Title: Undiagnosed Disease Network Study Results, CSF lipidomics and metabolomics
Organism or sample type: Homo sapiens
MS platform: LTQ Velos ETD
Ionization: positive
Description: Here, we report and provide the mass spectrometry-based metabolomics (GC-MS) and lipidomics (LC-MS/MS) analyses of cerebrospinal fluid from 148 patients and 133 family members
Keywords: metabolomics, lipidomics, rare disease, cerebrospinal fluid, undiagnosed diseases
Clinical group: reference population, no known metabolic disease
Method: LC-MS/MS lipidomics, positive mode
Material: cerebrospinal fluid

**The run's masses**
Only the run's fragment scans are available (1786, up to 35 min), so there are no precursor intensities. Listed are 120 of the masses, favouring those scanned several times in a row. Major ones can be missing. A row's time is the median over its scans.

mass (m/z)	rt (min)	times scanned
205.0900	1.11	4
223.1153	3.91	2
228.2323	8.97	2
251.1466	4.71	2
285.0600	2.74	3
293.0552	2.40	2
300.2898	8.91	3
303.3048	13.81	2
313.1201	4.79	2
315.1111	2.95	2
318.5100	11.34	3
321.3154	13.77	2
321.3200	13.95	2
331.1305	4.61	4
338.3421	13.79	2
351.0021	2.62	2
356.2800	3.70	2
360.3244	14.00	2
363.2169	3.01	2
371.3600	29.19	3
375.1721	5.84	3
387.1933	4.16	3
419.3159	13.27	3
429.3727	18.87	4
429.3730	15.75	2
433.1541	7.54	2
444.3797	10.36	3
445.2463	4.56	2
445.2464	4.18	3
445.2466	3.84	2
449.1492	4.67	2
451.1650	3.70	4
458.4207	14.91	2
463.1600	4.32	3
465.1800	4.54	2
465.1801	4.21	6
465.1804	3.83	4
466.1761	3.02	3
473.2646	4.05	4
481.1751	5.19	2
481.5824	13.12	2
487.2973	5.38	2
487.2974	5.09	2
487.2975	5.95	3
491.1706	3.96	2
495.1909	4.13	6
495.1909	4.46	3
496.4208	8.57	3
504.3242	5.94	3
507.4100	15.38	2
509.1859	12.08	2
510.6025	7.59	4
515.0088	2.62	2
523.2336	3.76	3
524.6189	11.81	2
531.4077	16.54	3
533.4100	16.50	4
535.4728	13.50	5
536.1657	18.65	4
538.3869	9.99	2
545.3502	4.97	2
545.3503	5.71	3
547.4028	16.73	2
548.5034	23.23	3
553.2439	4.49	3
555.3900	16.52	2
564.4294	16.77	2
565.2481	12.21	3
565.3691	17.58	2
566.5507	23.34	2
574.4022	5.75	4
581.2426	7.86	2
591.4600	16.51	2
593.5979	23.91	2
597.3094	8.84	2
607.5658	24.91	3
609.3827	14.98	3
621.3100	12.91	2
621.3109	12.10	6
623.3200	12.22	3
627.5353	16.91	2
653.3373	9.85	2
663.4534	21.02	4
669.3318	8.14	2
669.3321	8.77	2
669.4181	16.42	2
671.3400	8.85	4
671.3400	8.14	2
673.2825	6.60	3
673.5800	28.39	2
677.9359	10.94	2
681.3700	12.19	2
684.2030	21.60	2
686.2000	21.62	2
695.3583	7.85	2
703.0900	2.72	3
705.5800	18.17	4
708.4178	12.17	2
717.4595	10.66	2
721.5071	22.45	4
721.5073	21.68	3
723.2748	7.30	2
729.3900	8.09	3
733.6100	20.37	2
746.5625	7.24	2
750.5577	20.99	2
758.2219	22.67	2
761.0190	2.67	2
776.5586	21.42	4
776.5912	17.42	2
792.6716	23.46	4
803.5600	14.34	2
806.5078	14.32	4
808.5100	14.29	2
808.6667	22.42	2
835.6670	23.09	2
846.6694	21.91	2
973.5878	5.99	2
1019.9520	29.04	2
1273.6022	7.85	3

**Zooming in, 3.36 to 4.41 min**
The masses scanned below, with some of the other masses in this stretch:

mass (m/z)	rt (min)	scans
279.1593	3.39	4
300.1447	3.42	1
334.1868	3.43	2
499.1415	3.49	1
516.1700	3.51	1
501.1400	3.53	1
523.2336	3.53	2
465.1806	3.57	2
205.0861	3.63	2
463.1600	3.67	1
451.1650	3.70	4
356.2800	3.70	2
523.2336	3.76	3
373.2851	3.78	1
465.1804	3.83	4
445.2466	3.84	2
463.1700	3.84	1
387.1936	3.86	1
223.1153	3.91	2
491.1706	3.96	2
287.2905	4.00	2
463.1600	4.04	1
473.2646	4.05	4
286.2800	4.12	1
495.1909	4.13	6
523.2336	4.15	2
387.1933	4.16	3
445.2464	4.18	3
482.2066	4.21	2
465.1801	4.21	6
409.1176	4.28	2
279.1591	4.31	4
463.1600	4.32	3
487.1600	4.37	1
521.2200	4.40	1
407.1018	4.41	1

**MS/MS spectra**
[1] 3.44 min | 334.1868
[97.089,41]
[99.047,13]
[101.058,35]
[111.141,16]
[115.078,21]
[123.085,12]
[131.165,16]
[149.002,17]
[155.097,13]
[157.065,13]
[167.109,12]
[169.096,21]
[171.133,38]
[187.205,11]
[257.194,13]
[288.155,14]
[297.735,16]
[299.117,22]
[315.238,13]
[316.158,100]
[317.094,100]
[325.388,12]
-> Ion formula C15H28NO7+; adduct and structure open. A better scan would help confirm this. Some main peaks are unassigned, so the spectrum may be mixed.

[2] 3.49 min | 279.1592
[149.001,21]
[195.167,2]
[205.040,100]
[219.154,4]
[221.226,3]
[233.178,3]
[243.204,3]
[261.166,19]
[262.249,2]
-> Ion formula C16H23O4+; adduct and structure open. A better scan would help confirm this. Some main peaks are unassigned, so the spectrum may be mixed.

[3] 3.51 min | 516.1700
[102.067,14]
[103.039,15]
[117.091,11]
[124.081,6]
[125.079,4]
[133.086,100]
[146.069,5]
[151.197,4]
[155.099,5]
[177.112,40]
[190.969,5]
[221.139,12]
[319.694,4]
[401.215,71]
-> By mass alone: 133.086 C6H13O3+, 117.091 C6H13O2+, 103.039 C4H7O3+. Often a marker: 133.086 (polyethylene glycol unit); isomers are possible. No formula scored well. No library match.

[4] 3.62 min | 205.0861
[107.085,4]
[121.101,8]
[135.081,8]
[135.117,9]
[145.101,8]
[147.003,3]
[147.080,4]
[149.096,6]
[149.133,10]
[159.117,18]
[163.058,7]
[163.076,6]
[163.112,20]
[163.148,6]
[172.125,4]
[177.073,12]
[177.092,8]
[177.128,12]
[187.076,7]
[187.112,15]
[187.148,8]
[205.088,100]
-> Best ion formula, uncertain: C12H13O3+.

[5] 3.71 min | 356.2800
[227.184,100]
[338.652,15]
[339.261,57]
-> Ion formula C20H38NO4+; adduct and structure open. A better scan would help confirm this. Some main peaks are unassigned, so the spectrum may be mixed.

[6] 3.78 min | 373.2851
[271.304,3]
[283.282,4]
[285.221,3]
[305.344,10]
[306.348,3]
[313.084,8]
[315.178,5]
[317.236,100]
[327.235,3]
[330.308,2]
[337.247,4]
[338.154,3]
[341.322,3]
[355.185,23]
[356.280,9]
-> Best ion formula, uncertain: C23H37N2O2+.
Fragment ions:
- 317.236 C20H31NO2+•

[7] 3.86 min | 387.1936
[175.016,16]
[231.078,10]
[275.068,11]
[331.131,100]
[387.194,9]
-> Losses from the precursor: C4H8 to 331.131. Candidate ion formulas, none certain: C19H32O6P+ 0.39. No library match.

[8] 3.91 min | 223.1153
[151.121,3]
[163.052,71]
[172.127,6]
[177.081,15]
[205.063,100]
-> Ion formula C13H19OS+; adduct and structure open. A better scan would help confirm this. Some main peaks are unassigned, so the spectrum may be mixed.

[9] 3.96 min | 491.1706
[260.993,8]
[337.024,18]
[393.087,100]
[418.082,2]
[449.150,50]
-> No formula scored well. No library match.

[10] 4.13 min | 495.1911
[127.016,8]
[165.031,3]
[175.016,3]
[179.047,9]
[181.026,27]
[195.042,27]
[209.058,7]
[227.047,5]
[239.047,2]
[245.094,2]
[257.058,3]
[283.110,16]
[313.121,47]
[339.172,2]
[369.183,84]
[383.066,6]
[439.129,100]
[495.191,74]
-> Losses from the precursor: C4H8 to 439.129. Candidate ion formulas, none certain: C21H37O9P2+ 0.84. If right, neutral C21H36O9P2, [M+H]+. Under C21H37O9P2+: peaks explained: 439.129 C17H29O9P2+, 383.066 C13H21O9P2+, 369.183 C19H30O5P+, 313.121 C15H22O5P+, 283.110 C14H20O4P+, 227.047 C10H12O4P+, 209.058 C7H14O5P+, 195.042 C6H12O5P+, 181.026 C5H10O5P+, 179.047 C6H12O4P+, 127.016 C2H8O4P+. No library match.

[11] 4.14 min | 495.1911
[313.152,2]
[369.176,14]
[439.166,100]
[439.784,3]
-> Candidate ion formulas, none certain: C22H31N4O7S+ 0.10. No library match.

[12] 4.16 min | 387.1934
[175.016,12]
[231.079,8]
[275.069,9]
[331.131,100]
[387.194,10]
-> Losses from the precursor: C4H8 to 331.131. Candidate ion formulas, none certain: C19H32O6P+ 0.60; C24H28NaO3+ 0.09. Under C19H32O6P+: assigned ions: 331.131 C15H24O6P+, 275.069 C11H16O6P+, 231.079 C10H16O4P+, 175.016 C6H8O4P+. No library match.

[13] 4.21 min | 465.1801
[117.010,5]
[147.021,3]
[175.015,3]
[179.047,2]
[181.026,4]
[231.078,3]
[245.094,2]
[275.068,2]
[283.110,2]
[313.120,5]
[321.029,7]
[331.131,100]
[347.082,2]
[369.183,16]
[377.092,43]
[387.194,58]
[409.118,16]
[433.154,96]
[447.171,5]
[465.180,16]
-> Losses from the precursor: CH4O to 433.154, C4H8 to 409.118. Candidate ion formulas, none certain: C20H35O8P2+ 0.81. If right, neutral C20H34O8P2, [M+H]+. Under C20H35O8P2+: peaks explained: 447.171 C20H33O7P2+, 433.154 C19H31O7P2+, 409.118 C16H27O8P2+, 377.092 C15H23O7P2+, 369.183 C19H30O5P+, 321.029 C11H15O7P2+, 313.120 C15H22O5P+, 181.026 C5H10O5P+. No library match.

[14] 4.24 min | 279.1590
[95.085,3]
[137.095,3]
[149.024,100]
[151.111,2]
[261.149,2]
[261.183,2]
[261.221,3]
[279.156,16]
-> Ion C16H23O4+, likely [M+H]+ of C16H22O4; structure open. A better scan would help confirm this.
Fragment ions:
- 149.024 C8H5O3+
Candidates for C16H22O4 [M+H]+, with the chance of each:
- 0.10 Dibutyl phthalate, CCCCOC(=O)c1ccccc1C(=O)OCCCC
- 0.03 Octyl hydrogen phthalate, CCCCCCCCOC(=O)c1ccccc1C(=O)O
- 0.03 Diisobutyl phthalate, CC(C)COC(=O)c1ccccc1C(=O)OCC(C)C
- 0.84 other

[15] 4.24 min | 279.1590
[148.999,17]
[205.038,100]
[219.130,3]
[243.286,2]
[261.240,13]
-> Ion formula C16H23O4+; adduct and structure open. A better scan would help confirm this. Some main peaks are unassigned, so the spectrum may be mixed.

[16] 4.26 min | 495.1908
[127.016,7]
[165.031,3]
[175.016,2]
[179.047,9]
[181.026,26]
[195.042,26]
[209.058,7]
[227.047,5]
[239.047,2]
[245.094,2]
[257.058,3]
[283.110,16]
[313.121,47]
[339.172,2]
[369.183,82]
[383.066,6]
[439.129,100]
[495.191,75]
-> Losses from the precursor: C4H8 to 439.129. Candidate ion formulas, none certain: C21H37O9P2+ 0.84. If right, neutral C21H36O9P2, [M+H]+. Under C21H37O9P2+: assigned product ions: 439.129 C17H29O9P2+, 383.066 C13H21O9P2+, 369.183 C19H30O5P+, 313.121 C15H22O5P+, 283.110 C14H20O4P+, 227.047 C10H12O4P+, 209.058 C7H14O5P+, 195.042 C6H12O5P+, 181.026 C5H10O5P+, 179.047 C6H12O4P+, 127.016 C2H8O4P+. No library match.

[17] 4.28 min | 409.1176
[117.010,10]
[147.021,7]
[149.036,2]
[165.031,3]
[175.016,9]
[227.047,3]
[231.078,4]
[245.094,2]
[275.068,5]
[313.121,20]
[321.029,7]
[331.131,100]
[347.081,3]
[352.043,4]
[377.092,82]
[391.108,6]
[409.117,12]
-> Likely metal adduct ion.

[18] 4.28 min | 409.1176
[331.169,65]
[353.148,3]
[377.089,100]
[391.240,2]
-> Likely metal adduct ion. A better scan would help confirm this.

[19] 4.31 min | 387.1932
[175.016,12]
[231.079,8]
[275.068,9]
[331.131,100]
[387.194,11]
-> Losses from the precursor: C4H8 to 331.131. Candidate ion formulas, none certain: C19H32O6P+ 0.61; C24H28NaO3+ 0.10. If right, neutral C19H31O6P, [M+H]+. Under C19H32O6P+: assigned product ions: 331.131 C15H24O6P+, 275.068 C11H16O6P+, 231.079 C10H16O4P+, 175.016 C6H8O4P+. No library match.

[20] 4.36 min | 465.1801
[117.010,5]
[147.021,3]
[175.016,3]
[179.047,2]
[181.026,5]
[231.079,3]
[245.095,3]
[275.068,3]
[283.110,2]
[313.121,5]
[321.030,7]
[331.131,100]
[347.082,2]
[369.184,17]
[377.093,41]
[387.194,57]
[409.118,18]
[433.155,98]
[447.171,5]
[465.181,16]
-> Losses from the precursor: CH4O to 433.155, C4H8 to 409.118. Candidate ion formulas, none certain: C20H35O8P2+ 0.79. If right, neutral C20H34O8P2, [M+H]+. Under C20H35O8P2+: fragments: 447.171 C20H33O7P2+, 433.155 C19H31O7P2+, 409.118 C16H27O8P2+, 377.093 C15H23O7P2+, 369.184 C19H30O5P+, 321.030 C11H15O7P2+, 313.121 C15H22O5P+, 181.026 C5H10O5P+. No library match.

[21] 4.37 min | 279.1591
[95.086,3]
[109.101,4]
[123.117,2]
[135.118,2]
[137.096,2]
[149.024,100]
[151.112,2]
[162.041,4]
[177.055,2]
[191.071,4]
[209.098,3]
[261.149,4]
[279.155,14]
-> Ion C16H23O4+, likely [M+H]+ of C16H22O4; structure open. Class: Benzene and substituted derivatives.
Fragment ions:
- 261.149 C16H21O3+ (H2O lost)
- 191.071 C11H11O3+ (C5H12O lost)
- 149.024 C8H5O3+

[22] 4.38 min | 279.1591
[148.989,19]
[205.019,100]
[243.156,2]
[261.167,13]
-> Ion formula C16H23O4+; adduct and structure open. A better scan would help confirm this. Some main peaks are unassigned, so the spectrum may be mixed.

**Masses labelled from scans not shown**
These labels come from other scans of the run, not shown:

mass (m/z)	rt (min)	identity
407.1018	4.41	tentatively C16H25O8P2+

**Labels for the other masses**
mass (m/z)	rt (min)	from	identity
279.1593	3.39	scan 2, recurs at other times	probably C16H23O4+ (the spectrum may be mixed) (perhaps background, or a peak's tail)
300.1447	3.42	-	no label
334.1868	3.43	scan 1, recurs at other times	probably C15H28NO7+ (the spectrum may be mixed) (perhaps background, or a peak's tail)
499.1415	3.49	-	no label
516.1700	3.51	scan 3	no label
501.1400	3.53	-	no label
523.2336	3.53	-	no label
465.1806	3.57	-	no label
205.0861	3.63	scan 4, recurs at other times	tentatively C12H13O3+ (perhaps background, or a peak's tail)
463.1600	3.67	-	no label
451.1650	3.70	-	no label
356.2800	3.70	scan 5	probably C20H38NO4+ (the spectrum may be mixed)
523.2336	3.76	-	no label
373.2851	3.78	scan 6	tentatively C23H37N2O2+
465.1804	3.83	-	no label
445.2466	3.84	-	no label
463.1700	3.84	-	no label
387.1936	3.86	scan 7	no label
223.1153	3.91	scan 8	probably C13H19OS+ (the spectrum may be mixed)
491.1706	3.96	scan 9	no label
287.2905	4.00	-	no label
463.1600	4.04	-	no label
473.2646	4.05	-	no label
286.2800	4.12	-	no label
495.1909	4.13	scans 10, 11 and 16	no label
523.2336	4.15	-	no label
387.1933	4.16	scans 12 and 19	no label
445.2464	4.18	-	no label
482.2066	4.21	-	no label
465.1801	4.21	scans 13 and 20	no label
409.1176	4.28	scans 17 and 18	probably a metal adduct ion
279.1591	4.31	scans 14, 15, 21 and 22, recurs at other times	probably C16H22O4 [M+H]+ (perhaps background, or a peak's tail)
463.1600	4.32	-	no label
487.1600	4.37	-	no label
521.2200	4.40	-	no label